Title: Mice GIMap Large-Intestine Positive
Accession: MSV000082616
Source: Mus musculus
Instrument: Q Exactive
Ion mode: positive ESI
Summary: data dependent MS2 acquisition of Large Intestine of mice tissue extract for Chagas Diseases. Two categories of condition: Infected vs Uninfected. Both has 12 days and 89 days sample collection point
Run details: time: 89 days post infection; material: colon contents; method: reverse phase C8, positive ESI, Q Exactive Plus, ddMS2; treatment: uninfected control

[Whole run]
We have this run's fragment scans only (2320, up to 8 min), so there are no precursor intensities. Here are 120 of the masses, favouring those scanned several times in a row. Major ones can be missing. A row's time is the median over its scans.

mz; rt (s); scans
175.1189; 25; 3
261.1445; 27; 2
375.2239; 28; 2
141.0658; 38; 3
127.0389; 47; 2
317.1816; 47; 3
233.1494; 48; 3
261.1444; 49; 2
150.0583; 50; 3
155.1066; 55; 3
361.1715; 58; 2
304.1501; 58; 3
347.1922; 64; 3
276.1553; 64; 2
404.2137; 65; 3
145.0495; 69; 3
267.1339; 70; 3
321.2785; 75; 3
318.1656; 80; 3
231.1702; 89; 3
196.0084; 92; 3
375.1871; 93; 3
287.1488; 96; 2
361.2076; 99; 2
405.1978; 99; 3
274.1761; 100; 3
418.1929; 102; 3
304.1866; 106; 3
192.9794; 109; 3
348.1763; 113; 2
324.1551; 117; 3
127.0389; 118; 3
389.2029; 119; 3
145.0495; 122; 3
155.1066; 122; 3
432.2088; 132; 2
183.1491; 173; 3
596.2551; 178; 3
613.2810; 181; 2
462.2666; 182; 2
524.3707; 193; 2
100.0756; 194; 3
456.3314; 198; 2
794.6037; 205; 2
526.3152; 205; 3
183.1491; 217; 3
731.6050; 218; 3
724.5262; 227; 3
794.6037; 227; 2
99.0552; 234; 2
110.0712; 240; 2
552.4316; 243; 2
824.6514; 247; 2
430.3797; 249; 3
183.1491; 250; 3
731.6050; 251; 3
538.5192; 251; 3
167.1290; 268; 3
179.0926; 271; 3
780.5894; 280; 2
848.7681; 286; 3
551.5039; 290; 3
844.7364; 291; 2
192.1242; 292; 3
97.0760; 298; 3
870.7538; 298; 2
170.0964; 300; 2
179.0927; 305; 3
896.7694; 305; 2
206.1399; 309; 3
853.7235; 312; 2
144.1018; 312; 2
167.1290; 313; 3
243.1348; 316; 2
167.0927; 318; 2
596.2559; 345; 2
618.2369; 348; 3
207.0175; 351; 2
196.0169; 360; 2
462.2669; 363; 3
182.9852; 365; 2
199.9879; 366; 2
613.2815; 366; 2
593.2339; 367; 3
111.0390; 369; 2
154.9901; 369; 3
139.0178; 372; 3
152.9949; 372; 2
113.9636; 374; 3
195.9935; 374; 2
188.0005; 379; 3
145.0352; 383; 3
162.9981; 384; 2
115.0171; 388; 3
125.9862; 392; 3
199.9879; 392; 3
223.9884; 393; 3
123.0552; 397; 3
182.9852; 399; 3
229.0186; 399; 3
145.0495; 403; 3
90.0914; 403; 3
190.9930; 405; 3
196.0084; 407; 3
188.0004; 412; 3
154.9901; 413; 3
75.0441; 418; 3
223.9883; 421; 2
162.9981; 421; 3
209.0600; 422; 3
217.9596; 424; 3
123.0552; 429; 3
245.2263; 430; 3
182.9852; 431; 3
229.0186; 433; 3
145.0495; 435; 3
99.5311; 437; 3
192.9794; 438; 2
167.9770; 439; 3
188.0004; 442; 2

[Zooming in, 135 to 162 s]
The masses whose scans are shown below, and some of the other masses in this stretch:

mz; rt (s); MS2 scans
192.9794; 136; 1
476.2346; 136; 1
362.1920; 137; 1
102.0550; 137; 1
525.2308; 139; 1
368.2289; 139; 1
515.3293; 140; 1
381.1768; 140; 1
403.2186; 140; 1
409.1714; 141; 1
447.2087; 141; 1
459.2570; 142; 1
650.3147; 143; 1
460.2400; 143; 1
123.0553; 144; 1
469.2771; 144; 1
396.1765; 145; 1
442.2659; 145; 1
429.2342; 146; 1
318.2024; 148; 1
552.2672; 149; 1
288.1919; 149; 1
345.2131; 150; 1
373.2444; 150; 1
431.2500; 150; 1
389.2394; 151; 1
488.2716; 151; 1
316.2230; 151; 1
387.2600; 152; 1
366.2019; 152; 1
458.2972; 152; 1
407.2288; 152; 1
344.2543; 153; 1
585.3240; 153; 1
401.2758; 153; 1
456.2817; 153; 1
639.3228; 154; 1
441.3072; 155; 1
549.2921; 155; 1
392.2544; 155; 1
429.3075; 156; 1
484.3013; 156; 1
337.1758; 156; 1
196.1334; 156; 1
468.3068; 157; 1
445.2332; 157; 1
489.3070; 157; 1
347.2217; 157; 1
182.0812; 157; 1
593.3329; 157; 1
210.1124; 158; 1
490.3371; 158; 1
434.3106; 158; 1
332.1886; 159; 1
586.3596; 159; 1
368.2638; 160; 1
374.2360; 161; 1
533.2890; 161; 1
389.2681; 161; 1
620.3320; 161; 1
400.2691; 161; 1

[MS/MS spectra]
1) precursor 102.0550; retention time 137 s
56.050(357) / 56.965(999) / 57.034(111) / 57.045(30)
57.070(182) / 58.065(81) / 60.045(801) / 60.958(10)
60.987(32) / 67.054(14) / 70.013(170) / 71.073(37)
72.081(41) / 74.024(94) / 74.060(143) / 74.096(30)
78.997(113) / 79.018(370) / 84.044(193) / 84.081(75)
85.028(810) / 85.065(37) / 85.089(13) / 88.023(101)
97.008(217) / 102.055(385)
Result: The ion is C4H8NO2+. Possibly formed in the source. (p = 0.99).
Peak formulas, by exact mass:
- 56.050 C3H6N+ loss of CH2O2
- 57.034 C3H5O+ loss of CH3NO
- 58.065 C3H8N+ loss of CO2
- 60.045 C2H6NO+ loss of C2H2O
- 74.024 C2H4NO2+ loss of C2H4
- 74.060 C3H8NO+ loss of CO
- 84.044 C4H6NO+ loss of H2O
- 85.028 C4H5O2+ loss of NH3
- 102.055 precursor

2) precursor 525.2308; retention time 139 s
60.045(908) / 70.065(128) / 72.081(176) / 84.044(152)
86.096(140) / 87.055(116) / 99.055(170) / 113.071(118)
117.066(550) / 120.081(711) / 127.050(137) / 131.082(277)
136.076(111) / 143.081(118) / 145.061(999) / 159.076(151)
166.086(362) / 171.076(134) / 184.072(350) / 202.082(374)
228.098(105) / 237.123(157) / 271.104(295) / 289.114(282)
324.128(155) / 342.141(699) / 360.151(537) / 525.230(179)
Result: By mass alone: 171.076 C7H11N2O3+, 159.076 C6H11N2O3+, 145.061 C5H9N2O3+, 143.081 C6H11N2O2+, 136.076 C8H10NO+, 131.082 C5H11N2O2+, 127.050 C5H7N2O2+, 120.081 C8H10N+, 117.066 C4H9N2O2+, 113.071 C5H9N2O+, 99.055 C4H7N2O+, 87.055 C3H7N2O+, 86.096 C5H12N+, 84.044 C4H6NO+, 72.081 C4H10N+, 70.065 C4H8N+, 60.045 C2H6NO+. Commonly read as 120.081 (phenylalanine immonium), 84.044 (glutamate or glutamine fragment), though other structures fit. Candidate ion formulas, none certain: C22H33N6O9+, score 0.17. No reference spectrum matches.

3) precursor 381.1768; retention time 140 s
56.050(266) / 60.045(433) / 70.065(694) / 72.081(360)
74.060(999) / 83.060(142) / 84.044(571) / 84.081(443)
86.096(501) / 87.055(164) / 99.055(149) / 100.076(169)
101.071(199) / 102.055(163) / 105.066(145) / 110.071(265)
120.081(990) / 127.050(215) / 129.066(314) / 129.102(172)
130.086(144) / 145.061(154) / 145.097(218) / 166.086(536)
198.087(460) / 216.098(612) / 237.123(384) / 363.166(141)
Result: Likely Ser-Gln-Phe, NC(=O)CCC(NC(=O)C(N)CO)C(=O)NC(Cc1ccccc1)C(=O)O or a close isomer (C17H24N4O6, [M+H]+). (p = 0.75). Likely class: Polypeptides.
Peak formulas, by exact mass:
- 56.050 C3H6N+
- 60.045 C2H6NO+
- 70.065 C4H8N+
- 72.081 C4H10N+
- 74.060 C3H8NO+
- 83.060 C4H7N2+
- 84.044 C4H6NO+
- 84.081 C5H10N+
- 86.096 C5H12N+
- 87.055 C3H7N2O+
- 99.055 C4H7N2O+
- 100.076 C5H10NO+
- 101.071 C4H9N2O+
- 102.055 C4H8NO2+
- 105.066 C3H9N2O2+
- 110.071 C5H8N3+
- 120.081 C8H10N+
- 127.050 C5H7N2O2+
- 129.066 C5H9N2O2+
- 129.102 C6H13N2O+
- 130.086 C6H12NO2+
- 145.061 C5H9N2O3+
- 145.097 C6H13N2O2+
- 166.086 C9H12NO2+
- 198.087 C8H12N3O3+
- 216.098 C8H14N3O4+
- 237.123 C12H17N2O3+
- 363.166 C17H23N4O5+ loss of H2O

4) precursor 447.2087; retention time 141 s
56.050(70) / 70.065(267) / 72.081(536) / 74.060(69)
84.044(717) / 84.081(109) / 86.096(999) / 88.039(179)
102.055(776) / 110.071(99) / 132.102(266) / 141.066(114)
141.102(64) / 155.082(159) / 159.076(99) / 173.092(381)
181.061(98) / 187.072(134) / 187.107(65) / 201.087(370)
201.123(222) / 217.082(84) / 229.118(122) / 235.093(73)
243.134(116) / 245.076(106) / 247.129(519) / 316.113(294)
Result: Ion C18H31N4O9+, likely [M+H]+ of C18H30N4O9; structure open. (p = 0.91). Likely class: Polypeptides.
Peak formulas, by exact mass:
- 56.050 C3H6N+
- 70.065 C4H8N+
- 72.081 C4H10N+
- 74.060 C3H8NO+
- 84.044 C4H6NO+
- 84.081 C5H10N+
- 86.096 C5H12N+
- 88.039 C3H6NO2+
- 102.055 C4H8NO2+
- 110.071 C5H8N3+
- 132.102 C6H14NO2+
- 141.066 C6H9N2O2+
- 141.102 C7H13N2O+
- 155.082 C7H11N2O2+
- 159.076 C6H11N2O3+
- 173.092 C7H13N2O3+
- 181.061 C8H9N2O3+
- 187.072 C7H11N2O4+
- 187.107 C8H15N2O3+
- 201.087 C8H13N2O4+
- 201.123 C9H17N2O3+
- 217.082 C8H13N2O5+
- 229.118 C10H17N2O4+
- 235.093 C8H15N2O6+
- 243.134 C11H19N2O4+
- 245.076 C9H13N2O6+
- 247.129 C10H19N2O5+
- 316.113 C12H18N3O7+

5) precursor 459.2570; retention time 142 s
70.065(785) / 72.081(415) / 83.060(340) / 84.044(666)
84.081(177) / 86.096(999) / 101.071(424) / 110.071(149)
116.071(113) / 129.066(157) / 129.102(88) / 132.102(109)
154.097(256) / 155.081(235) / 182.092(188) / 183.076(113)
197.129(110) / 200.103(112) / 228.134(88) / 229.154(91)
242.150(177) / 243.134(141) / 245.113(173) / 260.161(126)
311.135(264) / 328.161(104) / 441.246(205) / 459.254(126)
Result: Ion C19H35N6O7+, likely [M+H]+ of C19H34N6O7; structure open. (p = 0.86).
Peak formulas, by exact mass:
- 70.065 C4H8N+
- 72.081 C4H10N+
- 83.060 C4H7N2+
- 84.044 C4H6NO+
- 84.081 C5H10N+
- 86.096 C5H12N+
- 101.071 C4H9N2O+
- 110.071 C5H8N3+
- 116.071 C5H10NO2+
- 129.066 C5H9N2O2+
- 129.102 C6H13N2O+
- 132.102 C6H14NO2+
- 154.097 C7H12N3O+
- 155.081 C7H11N2O2+
- 182.092 C8H12N3O2+
- 183.076 C8H11N2O3+
- 197.129 C10H17N2O2+
- 200.103 C8H14N3O3+
- 228.134 C10H18N3O3+
- 229.154 C11H21N2O3+
- 242.150 C11H20N3O3+
- 243.134 C11H19N2O4+
- 245.113 C10H17N2O5+
- 260.161 C11H22N3O4+
- 311.135 C13H19N4O5+
- 328.161 C13H22N5O5+
- 441.246 C19H33N6O6+ loss of H2O
- 459.254 precursor

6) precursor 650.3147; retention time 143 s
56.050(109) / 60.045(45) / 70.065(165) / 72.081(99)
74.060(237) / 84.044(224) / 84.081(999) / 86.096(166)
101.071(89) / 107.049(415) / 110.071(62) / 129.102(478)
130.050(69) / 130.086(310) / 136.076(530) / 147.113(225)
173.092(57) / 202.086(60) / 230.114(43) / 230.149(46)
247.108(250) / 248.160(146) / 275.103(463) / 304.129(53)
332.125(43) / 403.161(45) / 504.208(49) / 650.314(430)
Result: By mass alone: 173.092 C7H13N2O3+, 147.113 C6H15N2O2+, 136.076 C8H10NO+, 130.086 C6H12NO2+, 130.050 C5H8NO3+, 129.102 C6H13N2O+, 110.071 C5H8N3+, 107.049 C7H7O+, 101.071 C4H9N2O+, 86.096 C5H12N+, 84.081 C5H10N+, 84.044 C4H6NO+, 74.060 C3H8NO+, 72.081 C4H10N+, 70.065 C4H8N+, 56.050 C3H6N+. Commonly read as 136.076 (tyrosine immonium), 86.096 (leucine or isoleucine immonium), 84.081 (lysine or pipecolate immonium), though other structures fit. Candidate ion formulas, none certain: C28H48N3O14+, score 0.13. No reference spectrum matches.

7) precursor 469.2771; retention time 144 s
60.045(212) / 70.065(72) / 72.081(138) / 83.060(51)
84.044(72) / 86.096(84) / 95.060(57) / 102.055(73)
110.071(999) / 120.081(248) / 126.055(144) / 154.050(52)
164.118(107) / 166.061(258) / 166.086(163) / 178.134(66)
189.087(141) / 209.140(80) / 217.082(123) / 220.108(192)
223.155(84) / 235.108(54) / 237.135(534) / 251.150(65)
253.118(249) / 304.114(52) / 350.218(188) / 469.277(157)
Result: Ion C21H37N6O6+, likely [M+H]+ of C21H36N6O6; structure open. (p = 0.96).
Structure candidates for C21H36N6O6 [M+H]+, most likely first:
- CCC(C)C(NC(=O)C(Cc1cnc[nH]1)NC(=O)C(N)C(C)C)C(=O)NC(C(=O)O)C(C)O (in silico) 15%
- CC(C)CC(NC(=O)C(Cc1cnc[nH]1)NC(=O)C(N)C(C)C)C(=O)NC(C(=O)O)C(C)O (in silico) 5%
- none of these 80%
Peak formulas, by exact mass:
- 60.045 C2H6NO+
- 70.065 C4H8N+
- 72.081 C4H10N+
- 83.060 C4H7N2+
- 84.044 C4H6NO+
- 86.096 C5H12N+
- 95.060 C5H7N2+
- 102.055 C4H8NO2+
- 110.071 C5H8N3+
- 120.081 C8H10N+
- 126.055 C6H8NO2+
- 154.050 C7H8NO3+
- 164.118 C9H14N3+
- 166.061 C7H8N3O2+
- 166.086 C9H12NO2+
- 178.134 C10H16N3+
- 189.087 C7H13N2O4+
- 209.140 C10H17N4O+
- 217.082 C8H13N2O5+
- 220.108 C11H14N3O2+
- 223.155 C11H19N4O+
- 235.108 C12H15N2O3+
- 237.135 C11H17N4O2+
- 251.150 C12H19N4O2+
- 253.118 C12H17N2O4+
- 350.218 C17H28N5O3+
- 469.277 precursor

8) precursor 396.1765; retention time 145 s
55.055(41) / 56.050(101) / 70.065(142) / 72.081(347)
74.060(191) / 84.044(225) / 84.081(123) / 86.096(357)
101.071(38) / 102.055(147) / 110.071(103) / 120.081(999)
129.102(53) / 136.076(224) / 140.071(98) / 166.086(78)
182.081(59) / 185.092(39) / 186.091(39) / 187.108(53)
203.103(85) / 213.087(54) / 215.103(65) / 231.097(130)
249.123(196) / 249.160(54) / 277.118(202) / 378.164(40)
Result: Ion C18H26N3O7+, likely [M+H]+ of C18H25N3O7; structure open. (p = 0.99).
Peak formulas, by exact mass:
- 55.055 C4H7+
- 56.050 C3H6N+
- 70.065 C4H8N+
- 72.081 C4H10N+
- 74.060 C3H8NO+
- 84.044 C4H6NO+
- 84.081 C5H10N+
- 86.096 C5H12N+
- 102.055 C4H8NO2+
- 110.071 C5H8N3+
- 120.081 C8H10N+
- 129.102 C6H13N2O+
- 136.076 C8H10NO+
- 140.071 C7H10NO2+
- 166.086 C9H12NO2+
- 182.081 C9H12NO3+
- 187.108 C8H15N2O3+
- 203.103 C8H15N2O4+
- 213.087 C9H13N2O4+
- 215.103 C9H15N2O4+
- 231.097 C9H15N2O5+
- 249.123 C13H17N2O3+
- 249.160 C14H21N2O2+
- 277.118 C14H17N2O4+

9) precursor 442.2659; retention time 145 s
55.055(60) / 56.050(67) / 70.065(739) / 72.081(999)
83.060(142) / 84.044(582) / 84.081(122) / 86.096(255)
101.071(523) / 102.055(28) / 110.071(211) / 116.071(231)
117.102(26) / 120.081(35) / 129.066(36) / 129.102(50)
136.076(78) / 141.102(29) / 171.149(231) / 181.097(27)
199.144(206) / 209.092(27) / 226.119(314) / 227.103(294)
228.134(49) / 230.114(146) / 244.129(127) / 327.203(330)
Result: Ion C20H36N5O6+, likely [M+H]+ of C20H35N5O6; structure open. (p = 1.00). Likely class: Carboxylic acids and derivatives.
Structure candidates for C20H35N5O6 [M+H]+, most likely first:
- CC(C)C(N)C(=O)NC(C(=O)NC(CCC(N)=O)C(=O)N1CCCC1C(=O)O)C(C)C (in silico) 19%
- none of these 81%
Peak formulas, by exact mass:
- 55.055 C4H7+
- 56.050 C3H6N+
- 70.065 C4H8N+
- 72.081 C4H10N+
- 83.060 C4H7N2+
- 84.044 C4H6NO+
- 84.081 C5H10N+
- 86.096 C5H12N+
- 101.071 C4H9N2O+
- 110.071 C5H8N3+
- 116.071 C5H10NO2+
- 129.102 C6H13N2O+
- 136.076 C8H10NO+
- 171.149 C9H19N2O+
- 199.144 C10H19N2O2+
- 226.119 C10H16N3O3+
- 227.103 C10H15N2O4+
- 228.134 C10H18N3O3+
- 230.114 C9H16N3O4+
- 244.129 C10H18N3O4+
- 327.203 C15H27N4O4+

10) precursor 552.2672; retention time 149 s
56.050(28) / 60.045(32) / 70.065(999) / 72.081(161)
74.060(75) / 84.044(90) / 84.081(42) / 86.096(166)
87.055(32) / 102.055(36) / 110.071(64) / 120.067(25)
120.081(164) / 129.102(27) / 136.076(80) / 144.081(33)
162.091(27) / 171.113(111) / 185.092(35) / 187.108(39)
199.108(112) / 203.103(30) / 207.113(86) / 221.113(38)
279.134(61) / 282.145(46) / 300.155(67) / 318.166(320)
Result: Ion C25H38N5O9+, likely [M+H]+ of C25H37N5O9; structure open. (p = 0.96). Likely class: Polypeptides.
Structure candidates for C25H37N5O9 [M+H]+, most likely first:
- CC(O)C(NC(=O)C(NC(=O)C1CCCN1C(=O)C(Cc1ccccc1)NC(=O)C(N)CO)C(C)O)C(=O)O (in silico) 19%
- none of these 81%
Peak formulas, by exact mass:
- 70.065 C4H8N+
- 72.081 C4H10N+
- 74.060 C3H8NO+
- 84.044 C4H6NO+
- 84.081 C5H10N+
- 86.096 C5H12N+
- 110.071 C5H8N3+
- 120.081 C8H10N+
- 136.076 C8H10NO+
- 171.113 C8H15N2O2+
- 199.108 C9H15N2O3+
- 207.113 C11H15N2O2+
- 279.134 C14H19N2O4+
- 282.145 C13H20N3O4+
- 300.155 C13H22N3O5+
- 318.166 C13H24N3O6+

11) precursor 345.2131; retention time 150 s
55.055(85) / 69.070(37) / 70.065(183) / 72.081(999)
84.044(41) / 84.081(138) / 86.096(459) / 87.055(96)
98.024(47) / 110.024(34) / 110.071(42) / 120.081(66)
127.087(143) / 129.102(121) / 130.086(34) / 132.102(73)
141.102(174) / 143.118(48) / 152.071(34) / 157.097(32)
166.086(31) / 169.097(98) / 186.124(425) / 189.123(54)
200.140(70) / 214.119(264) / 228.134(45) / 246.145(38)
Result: Ion C15H29N4O5+, likely [M+H]+ of C15H28N4O5; structure open. (p = 0.91).
Structure candidates for C15H28N4O5 [M+H]+, most likely first:
- Val-Asn-Ile, CCC(C)C(NC(=O)C(CC(N)=O)NC(=O)C(N)C(C)C)C(=O)O 17%
- Val-Asn-Leu, CC(C)CC(NC(=O)C(CC(N)=O)NC(=O)C(N)C(C)C)C(=O)O 14%
- none of these 69%
Peak formulas, by exact mass:
- 55.055 C4H7+
- 70.065 C4H8N+
- 72.081 C4H10N+
- 84.044 C4H6NO+
- 84.081 C5H10N+
- 86.096 C5H12N+
- 87.055 C3H7N2O+
- 98.024 C4H4NO2+
- 110.071 C5H8N3+
- 120.081 C8H10N+
- 127.087 C6H11N2O+
- 129.102 C6H13N2O+
- 132.102 C6H14NO2+
- 141.102 C7H13N2O+
- 143.118 C7H15N2O+
- 169.097 C8H13N2O2+
- 186.124 C8H16N3O2+
- 189.123 C8H17N2O3+
- 200.140 C9H18N3O2+
- 214.119 C9H16N3O3+
- 228.134 C10H18N3O3+

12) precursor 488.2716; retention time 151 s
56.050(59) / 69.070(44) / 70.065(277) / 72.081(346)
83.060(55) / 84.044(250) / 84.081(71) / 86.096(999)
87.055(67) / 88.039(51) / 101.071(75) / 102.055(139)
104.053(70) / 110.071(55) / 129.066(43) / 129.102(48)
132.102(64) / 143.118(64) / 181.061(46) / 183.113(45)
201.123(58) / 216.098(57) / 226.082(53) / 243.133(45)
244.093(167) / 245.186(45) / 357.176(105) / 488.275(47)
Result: Ion C21H38N5O8+, likely [M+H]+ of C21H37N5O8; structure open. (p = 0.92).
Peak formulas, by exact mass:
- 56.050 C3H6N+
- 69.070 C5H9+
- 70.065 C4H8N+
- 72.081 C4H10N+
- 83.060 C4H7N2+
- 84.044 C4H6NO+
- 84.081 C5H10N+
- 86.096 C5H12N+
- 87.055 C3H7N2O+
- 88.039 C3H6NO2+
- 101.071 C4H9N2O+
- 102.055 C4H8NO2+
- 110.071 C5H8N3+
- 129.066 C5H9N2O2+
- 129.102 C6H13N2O+
- 132.102 C6H14NO2+
- 143.118 C7H15N2O+
- 181.061 C8H9N2O3+
- 183.113 C9H15N2O2+
- 201.123 C9H17N2O3+
- 216.098 C8H14N3O4+
- 226.082 C9H12N3O4+
- 243.133 C11H19N2O4+
- 244.093 C9H14N3O5+
- 245.186 C12H25N2O3+
- 357.176 C15H25N4O6+
- 488.275 precursor

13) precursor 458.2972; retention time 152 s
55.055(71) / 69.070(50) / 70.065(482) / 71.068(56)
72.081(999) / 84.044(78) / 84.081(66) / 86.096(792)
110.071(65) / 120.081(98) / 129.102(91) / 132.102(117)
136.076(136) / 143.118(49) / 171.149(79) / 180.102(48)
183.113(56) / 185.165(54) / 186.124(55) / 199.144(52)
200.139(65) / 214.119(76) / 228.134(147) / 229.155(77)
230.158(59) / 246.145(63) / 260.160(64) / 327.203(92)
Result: Ion C21H40N5O6+, likely [M+H]+ of C21H39N5O6; structure open. (p = 0.84).
Peak formulas, by exact mass:
- 55.055 C4H7+
- 69.070 C5H9+
- 70.065 C4H8N+
- 72.081 C4H10N+
- 84.044 C4H6NO+
- 84.081 C5H10N+
- 86.096 C5H12N+
- 110.071 C5H8N3+
- 120.081 C8H10N+
- 129.102 C6H13N2O+
- 132.102 C6H14NO2+
- 136.076 C8H10NO+
- 143.118 C7H15N2O+
- 171.149 C9H19N2O+
- 180.102 C10H14NO2+
- 183.113 C9H15N2O2+
- 185.165 C10H21N2O+
- 186.124 C8H16N3O2+
- 199.144 C10H19N2O2+
- 200.139 C9H18N3O2+
- 214.119 C9H16N3O3+
- 228.134 C10H18N3O3+
- 229.155 C11H21N2O3+
- 246.145 C10H20N3O4+
- 260.160 C11H22N3O4+
- 327.203 C15H27N4O4+

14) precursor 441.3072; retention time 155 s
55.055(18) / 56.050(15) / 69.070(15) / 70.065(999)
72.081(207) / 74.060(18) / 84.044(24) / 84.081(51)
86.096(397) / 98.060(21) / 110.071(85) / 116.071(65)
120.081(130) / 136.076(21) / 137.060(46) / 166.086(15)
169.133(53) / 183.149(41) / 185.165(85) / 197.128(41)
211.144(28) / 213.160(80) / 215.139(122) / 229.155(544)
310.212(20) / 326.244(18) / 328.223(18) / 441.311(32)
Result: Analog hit: diprotin A | CCC(C)C(N)C(=O)N1CCCC1C(=O)NC(C(=O)O)C(C)CC | [M+H]+ | delta +99.0684 | +C5H9NO. Ion C22H41N4O5+, neutral C22H40N4O5. Treat the relationship as a lead only.
Peak formulas, by exact mass:
- 70.065 C4H8N+
- 72.081 C4H10N+
- 84.044 C4H6NO+
- 84.081 C5H10N+
- 86.096 C5H12N+
- 98.060 C5H8NO+
- 116.071 C5H10NO2+
- 169.133 C9H17N2O+
- 183.149 C10H19N2O+
- 185.165 C10H21N2O+
- 197.128 C10H17N2O2+
- 211.144 C11H19N2O2+
- 215.139 C10H19N2O3+
- 229.155 C11H21N2O3+
- 310.212 C16H28N3O3+
- 328.223 C16H30N3O4+
- 441.311 precursor

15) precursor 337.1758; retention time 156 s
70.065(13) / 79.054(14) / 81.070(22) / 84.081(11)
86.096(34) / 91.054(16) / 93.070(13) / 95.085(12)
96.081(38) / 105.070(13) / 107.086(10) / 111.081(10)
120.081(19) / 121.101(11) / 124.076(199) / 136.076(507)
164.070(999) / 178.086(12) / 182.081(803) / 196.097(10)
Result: The ion is C17H25N2O5+. Another ion of the same compound would help confirm this. (p = 0.96).
Peak formulas, by exact mass:
- 124.076 C7H10NO+
- 136.076 C8H10NO+
- 164.070 C9H10NO2+
- 182.081 C9H12NO3+

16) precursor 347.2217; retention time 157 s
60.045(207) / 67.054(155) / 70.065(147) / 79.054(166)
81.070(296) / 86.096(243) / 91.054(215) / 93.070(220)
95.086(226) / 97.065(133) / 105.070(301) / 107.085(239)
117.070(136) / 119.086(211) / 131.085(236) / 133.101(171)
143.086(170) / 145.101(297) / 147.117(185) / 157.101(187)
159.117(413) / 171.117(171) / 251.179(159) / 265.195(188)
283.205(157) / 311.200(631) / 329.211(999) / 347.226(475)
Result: Losses from the precursor: H2O to 329.211, 2 H2O to 311.200, CH2O2 + H2O to 283.205. By mass alone: 171.117 C13H15+, 159.117 C12H15+, 157.101 C12H13+, 147.117 C11H15+, 145.101 C11H13+, 143.086 C11H11+, 133.101 C10H13+, 131.085 C10H11+, 119.086 C9H11+, 117.070 C9H9+, 107.085 C8H11+, 105.070 C8H9+, 97.065 C6H9O+, 95.086 C7H11+, 93.070 C7H9+, 91.054 C7H7+, 86.096 C5H12N+, 81.070 C6H9+, 79.054 C6H7+, 70.065 C4H8N+, 67.054 C5H7+, 60.045 C2H6NO+. Commonly read as 91.054 (benzyl or tropylium), 86.096 (leucine or isoleucine immonium), though other structures fit. Formula: undetermined. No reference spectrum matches.

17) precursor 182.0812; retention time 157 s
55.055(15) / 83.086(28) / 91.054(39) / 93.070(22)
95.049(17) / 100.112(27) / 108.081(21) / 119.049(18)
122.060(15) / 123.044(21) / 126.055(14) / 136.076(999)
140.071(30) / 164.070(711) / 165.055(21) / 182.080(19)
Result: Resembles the [M+H-H2O]+ spectrum of 3,4-dihydroxyphenylglycol (OCC(O)c1ccc(O)c(O)c1, m/z 153.0546); the precursor differs by +CH3N. That gives C9H12NO3+. The link is tentative.
Peak formulas, by exact mass:
- 93.070 C7H9+ loss of C2H3NO3
- 95.049 C6H7O+ loss of C3H5NO2
- 108.081 C7H10N+ loss of C2H2O3
- 122.060 C7H8NO+ loss of C2H4O2
- 123.044 C7H7O2+ loss of C2H5NO
- 136.076 C8H10NO+ loss of CH2O2
- 140.071 C7H10NO2+ loss of C2H2O
- 164.070 C9H10NO2+ loss of H2O
- 182.080 precursor

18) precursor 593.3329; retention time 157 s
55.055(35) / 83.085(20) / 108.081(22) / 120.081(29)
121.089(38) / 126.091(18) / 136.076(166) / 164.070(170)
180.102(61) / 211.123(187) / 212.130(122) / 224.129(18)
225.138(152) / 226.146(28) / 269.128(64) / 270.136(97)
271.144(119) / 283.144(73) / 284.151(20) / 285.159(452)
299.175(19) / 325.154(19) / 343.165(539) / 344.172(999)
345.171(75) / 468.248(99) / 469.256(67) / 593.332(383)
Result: Ion C33H45N4O6+, likely [M+H]+ of C33H44N4O6; structure open. (p = 0.74).
Structure candidates for C33H44N4O6 [M+H]+, most likely first:
- CCC1=C(C)C(CC2=NC(=Cc3[nH]c(CC4NC(=O)C(C)C4CC)c(C)c3CCC(=O)O)C(CCC(=O)O)=C2C)NC1=O (in silico) 17%
- none of these 83%
Peak formulas, by exact mass:
- 136.076 C8H10NO+
- 164.070 C9H10NO2+
- 180.102 C10H14NO2+
- 211.123 C14H15N2+
- 212.130 C14H16N2+•
- 225.138 C15H17N2+
- 269.128 C16H17N2O2+
- 271.144 C16H19N2O2+
- 283.144 C17H19N2O2+
- 285.159 C17H21N2O2+
- 343.165 C19H23N2O4+
- 344.172 C19H24N2O4+•
- 468.248 C26H34N3O5+
- 593.332 precursor

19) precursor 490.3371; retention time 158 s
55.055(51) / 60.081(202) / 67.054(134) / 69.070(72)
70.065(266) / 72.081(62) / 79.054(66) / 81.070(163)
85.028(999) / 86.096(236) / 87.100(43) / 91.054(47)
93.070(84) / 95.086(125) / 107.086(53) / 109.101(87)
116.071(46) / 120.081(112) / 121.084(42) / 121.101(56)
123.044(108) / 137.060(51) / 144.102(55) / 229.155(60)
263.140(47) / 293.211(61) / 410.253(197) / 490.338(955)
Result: Tentatively the lipid CAR 18:1;O4 (C25H47NO8, [M+H]+). (p = 0.58).
Peak formulas, by exact mass:
- 55.055 C4H7+
- 60.081 C3H10N+
- 67.054 C5H7+
- 69.070 C5H9+
- 70.065 C4H8N+
- 72.081 C4H10N+
- 79.054 C6H7+
- 81.070 C6H9+
- 85.028 C4H5O2+
- 86.096 C5H12N+
- 91.054 C7H7+
- 93.070 C7H9+
- 95.086 C7H11+
- 107.086 C8H11+
- 109.101 C8H13+
- 116.071 C5H10NO2+
- 120.081 C8H10N+
- 121.101 C9H13+
- 123.044 C7H7O2+
- 137.060 C8H9O2+
- 144.102 C7H14NO2+
- 410.253 C22H36NO6+
- 490.338 precursor

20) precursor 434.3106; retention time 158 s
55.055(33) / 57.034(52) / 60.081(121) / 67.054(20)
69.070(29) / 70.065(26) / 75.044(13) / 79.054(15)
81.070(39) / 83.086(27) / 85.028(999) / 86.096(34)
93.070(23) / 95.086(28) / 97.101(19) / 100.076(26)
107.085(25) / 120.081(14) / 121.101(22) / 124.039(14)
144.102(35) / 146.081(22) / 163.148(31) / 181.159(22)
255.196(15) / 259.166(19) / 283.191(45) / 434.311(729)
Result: Candidate ion formulas, none certain: C22H44NO7+, score 0.79. Assuming C22H44NO7+: assigned product ions: 85.028 C4H5O2+, 57.034 C3H5O+. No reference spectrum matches.

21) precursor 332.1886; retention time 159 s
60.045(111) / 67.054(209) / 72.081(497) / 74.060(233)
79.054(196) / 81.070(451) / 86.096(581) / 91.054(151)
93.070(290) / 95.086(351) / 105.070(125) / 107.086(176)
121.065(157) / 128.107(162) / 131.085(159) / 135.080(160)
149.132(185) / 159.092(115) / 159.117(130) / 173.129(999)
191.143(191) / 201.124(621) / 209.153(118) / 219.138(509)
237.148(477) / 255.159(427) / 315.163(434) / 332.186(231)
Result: Best ion formula, uncertain: C16H30NO4S+. This scan alone may not settle the call. (p = 0.88).
Peak formulas, by exact mass:
- 67.054 C5H7+
- 79.054 C6H7+
- 81.070 C6H9+
- 91.054 C7H7+
- 93.070 C7H9+
- 95.086 C7H11+
- 105.070 C8H9+
- 107.086 C8H11+
- 121.065 C8H9O+
- 131.085 C10H11+
- 135.080 C9H11O+
- 149.132 C11H17+
- 159.117 C12H15+
- 191.143 C13H19O+
- 209.153 C13H21O2+
- 219.138 C14H19O2+
- 237.148 C14H21O3+
- 255.159 C14H23O4+ loss of C2H7NS
- 315.163 C16H27O4S+ loss of NH3
- 332.186 precursor

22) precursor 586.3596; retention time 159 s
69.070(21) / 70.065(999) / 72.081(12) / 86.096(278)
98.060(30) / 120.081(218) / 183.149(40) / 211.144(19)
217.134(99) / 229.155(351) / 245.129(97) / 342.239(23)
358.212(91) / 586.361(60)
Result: Ion C31H48N5O6+, likely [M+H]+ of C31H47N5O6; structure open. (p = 0.99). Likely class: Polypeptides.
Peak formulas, by exact mass:
- 70.065 C4H8N+
- 86.096 C5H12N+
- 120.081 C8H10N+
- 183.149 C10H19N2O+
- 217.134 C13H17N2O+
- 229.155 C11H21N2O3+
- 245.129 C14H17N2O2+
- 358.212 C20H28N3O3+
- 586.361 precursor

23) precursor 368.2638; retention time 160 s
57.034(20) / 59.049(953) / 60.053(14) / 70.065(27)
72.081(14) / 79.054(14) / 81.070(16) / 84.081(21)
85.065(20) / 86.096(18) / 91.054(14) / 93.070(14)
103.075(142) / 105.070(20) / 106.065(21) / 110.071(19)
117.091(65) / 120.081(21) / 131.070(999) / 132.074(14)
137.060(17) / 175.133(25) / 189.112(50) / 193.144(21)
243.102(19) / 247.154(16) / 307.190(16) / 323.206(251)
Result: Losses from the precursor: C2H7N to 323.206. Candidate ion formulas, none certain: C17H38NO7+, score 0.75. Assuming C17H38NO7+: peaks explained: 323.206 C15H31O7+, 189.112 C9H17O4+, 131.070 C6H11O3+, 117.091 C6H13O2+, 103.075 C5H11O2+, 59.049 C3H7O+. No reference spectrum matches.

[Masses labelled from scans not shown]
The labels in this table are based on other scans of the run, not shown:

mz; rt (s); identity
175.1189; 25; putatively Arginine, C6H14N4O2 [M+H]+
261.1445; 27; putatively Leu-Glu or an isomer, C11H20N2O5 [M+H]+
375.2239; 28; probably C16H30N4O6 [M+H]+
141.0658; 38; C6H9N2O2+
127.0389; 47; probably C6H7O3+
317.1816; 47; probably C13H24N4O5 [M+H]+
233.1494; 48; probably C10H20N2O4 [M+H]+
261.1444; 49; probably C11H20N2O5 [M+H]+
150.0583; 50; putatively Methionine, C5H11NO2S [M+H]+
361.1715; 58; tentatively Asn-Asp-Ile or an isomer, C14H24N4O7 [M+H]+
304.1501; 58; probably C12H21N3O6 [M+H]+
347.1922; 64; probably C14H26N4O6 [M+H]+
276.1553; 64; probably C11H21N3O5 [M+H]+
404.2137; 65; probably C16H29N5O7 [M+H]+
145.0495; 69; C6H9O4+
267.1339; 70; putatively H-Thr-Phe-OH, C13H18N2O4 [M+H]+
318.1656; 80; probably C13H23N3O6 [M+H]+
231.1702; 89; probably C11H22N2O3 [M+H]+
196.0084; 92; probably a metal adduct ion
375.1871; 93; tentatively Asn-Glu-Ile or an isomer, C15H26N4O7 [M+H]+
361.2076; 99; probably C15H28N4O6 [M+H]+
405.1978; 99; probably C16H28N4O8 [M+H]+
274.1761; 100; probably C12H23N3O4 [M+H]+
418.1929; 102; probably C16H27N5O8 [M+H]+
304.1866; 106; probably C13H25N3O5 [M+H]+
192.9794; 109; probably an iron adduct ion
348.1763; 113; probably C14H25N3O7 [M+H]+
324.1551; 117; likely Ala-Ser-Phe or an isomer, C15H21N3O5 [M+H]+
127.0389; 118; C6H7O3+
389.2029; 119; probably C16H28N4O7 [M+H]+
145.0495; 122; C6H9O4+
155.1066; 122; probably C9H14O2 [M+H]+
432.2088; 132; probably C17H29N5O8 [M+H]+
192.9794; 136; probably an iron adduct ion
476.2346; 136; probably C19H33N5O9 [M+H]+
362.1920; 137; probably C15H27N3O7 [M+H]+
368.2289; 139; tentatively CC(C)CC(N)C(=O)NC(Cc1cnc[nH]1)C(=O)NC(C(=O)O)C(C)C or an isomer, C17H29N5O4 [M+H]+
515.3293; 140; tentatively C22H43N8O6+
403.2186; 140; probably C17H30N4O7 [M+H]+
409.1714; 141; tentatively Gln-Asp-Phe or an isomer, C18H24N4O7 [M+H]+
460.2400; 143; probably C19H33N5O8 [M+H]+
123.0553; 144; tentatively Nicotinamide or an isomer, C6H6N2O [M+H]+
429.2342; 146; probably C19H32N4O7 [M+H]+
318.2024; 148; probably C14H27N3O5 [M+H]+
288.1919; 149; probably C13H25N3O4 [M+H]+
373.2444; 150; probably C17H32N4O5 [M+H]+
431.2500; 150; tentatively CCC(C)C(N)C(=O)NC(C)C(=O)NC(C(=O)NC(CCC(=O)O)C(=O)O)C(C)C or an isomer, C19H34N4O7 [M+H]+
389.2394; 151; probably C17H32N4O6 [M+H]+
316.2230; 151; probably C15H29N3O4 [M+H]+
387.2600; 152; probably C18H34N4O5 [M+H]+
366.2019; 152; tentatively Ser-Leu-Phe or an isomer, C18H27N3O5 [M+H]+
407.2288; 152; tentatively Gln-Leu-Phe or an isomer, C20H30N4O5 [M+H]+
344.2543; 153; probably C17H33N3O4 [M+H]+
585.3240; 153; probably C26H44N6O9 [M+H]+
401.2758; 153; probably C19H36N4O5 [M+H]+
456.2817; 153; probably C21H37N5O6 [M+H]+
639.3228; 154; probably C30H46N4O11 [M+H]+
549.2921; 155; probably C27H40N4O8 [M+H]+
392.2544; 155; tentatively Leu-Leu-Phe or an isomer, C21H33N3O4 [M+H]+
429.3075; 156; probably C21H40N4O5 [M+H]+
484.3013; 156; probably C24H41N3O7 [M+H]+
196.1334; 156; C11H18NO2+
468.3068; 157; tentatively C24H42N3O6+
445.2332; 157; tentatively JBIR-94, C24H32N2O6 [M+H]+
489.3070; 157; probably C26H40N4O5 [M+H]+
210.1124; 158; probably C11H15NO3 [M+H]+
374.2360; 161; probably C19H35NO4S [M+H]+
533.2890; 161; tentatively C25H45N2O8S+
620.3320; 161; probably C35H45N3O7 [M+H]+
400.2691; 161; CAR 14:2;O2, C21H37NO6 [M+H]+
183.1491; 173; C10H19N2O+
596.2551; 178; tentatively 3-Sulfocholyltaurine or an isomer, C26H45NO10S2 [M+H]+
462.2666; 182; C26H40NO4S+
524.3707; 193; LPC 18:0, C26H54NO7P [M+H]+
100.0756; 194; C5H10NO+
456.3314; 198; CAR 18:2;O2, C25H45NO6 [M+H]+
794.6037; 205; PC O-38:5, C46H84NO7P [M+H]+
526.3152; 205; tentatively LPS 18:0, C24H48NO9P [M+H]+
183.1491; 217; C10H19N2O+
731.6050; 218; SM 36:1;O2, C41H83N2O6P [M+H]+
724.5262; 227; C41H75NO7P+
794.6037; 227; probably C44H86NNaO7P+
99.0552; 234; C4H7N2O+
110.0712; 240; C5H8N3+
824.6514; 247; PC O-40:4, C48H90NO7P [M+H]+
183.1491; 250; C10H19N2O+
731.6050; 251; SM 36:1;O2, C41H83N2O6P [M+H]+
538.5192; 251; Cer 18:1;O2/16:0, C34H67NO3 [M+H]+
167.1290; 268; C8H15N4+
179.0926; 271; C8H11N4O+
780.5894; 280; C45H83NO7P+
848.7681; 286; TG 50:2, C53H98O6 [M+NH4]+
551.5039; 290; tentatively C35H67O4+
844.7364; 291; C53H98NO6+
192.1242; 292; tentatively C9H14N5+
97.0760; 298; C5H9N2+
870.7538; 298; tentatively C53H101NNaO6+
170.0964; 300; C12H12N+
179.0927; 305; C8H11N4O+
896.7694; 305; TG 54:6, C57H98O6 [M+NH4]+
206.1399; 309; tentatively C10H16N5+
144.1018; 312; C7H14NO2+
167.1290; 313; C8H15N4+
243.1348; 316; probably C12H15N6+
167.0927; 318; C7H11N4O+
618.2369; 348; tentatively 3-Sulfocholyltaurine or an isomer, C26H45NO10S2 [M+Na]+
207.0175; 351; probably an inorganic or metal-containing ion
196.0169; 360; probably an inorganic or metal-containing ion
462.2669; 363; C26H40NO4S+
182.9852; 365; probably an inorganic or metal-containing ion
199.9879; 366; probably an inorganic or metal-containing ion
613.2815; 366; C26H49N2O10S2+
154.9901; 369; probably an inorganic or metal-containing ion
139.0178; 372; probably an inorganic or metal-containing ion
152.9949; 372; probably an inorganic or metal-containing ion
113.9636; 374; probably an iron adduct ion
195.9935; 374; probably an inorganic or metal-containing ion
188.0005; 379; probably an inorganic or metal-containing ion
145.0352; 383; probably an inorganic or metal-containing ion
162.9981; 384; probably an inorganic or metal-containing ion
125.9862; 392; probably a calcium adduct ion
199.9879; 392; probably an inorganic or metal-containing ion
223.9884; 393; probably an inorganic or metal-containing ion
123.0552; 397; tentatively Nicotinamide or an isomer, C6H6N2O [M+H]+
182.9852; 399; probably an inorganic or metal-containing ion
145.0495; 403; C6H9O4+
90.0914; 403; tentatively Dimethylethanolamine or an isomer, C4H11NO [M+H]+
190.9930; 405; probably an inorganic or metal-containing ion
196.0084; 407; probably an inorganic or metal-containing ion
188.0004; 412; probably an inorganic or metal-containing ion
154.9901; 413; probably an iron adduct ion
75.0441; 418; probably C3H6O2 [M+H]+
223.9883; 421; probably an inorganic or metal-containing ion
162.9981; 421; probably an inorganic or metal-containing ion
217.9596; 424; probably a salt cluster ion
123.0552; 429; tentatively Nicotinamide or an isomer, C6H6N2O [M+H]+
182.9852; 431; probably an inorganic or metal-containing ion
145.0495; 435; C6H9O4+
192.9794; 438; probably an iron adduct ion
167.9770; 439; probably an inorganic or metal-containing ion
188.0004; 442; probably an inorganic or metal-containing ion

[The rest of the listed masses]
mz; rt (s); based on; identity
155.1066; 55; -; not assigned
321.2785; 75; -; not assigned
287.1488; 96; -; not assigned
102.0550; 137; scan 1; C4H8NO2+
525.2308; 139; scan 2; not assigned
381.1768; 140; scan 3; likely Ser-Gln-Phe or an isomer, C17H24N4O6 [M+H]+
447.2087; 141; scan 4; probably C18H30N4O9 [M+H]+
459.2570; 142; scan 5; probably C19H34N6O7 [M+H]+
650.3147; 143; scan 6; not assigned
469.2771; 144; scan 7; probably C21H36N6O6 [M+H]+
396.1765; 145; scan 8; probably C18H25N3O7 [M+H]+
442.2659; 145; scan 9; probably C20H35N5O6 [M+H]+
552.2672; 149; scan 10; probably C25H37N5O9 [M+H]+
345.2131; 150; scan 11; probably C15H28N4O5 [M+H]+
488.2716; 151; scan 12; probably C21H37N5O8 [M+H]+
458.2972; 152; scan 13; probably C21H39N5O6 [M+H]+
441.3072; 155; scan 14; probably C22H40N4O5 [M+H]+
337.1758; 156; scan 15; probably C17H25N2O5+
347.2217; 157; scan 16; not assigned
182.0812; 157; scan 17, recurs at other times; C9H12NO3+ (perhaps background, or a peak's tail)
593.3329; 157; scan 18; probably C33H44N4O6 [M+H]+
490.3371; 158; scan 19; tentatively CAR 18:1;O4, C25H47NO8 [M+H]+
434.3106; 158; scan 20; not assigned
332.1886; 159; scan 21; tentatively C16H30NO4S+
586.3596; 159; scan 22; probably C31H47N5O6 [M+H]+
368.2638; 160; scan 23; not assigned
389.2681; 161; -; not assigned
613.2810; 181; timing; probably [M+NH4]+ of the molecule that gives 596.2551 (tentatively 3-Sulfocholyltaurine or an isomer)
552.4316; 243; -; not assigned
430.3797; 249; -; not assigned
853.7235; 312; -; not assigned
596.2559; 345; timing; probably [M+H]+ of the molecule that gives 618.2369 (tentatively 3-Sulfocholyltaurine or an isomer)
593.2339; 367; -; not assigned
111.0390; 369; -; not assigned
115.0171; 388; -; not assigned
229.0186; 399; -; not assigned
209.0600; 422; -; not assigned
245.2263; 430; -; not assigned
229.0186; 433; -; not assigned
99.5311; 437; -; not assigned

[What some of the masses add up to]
- At 178 s, 2 masses probably come from one molecule, tentatively 3-Sulfocholyltaurine or an isomer (C26H45NO10S2): 596.2551 [M+H]+ and 613.2810 [M+NH4]+.
- At 348 s, 2 masses probably come from one molecule, tentatively 3-Sulfocholyltaurine or an isomer (C26H45NO10S2): 618.2369 [M+Na]+ and 596.2559 [M+H]+.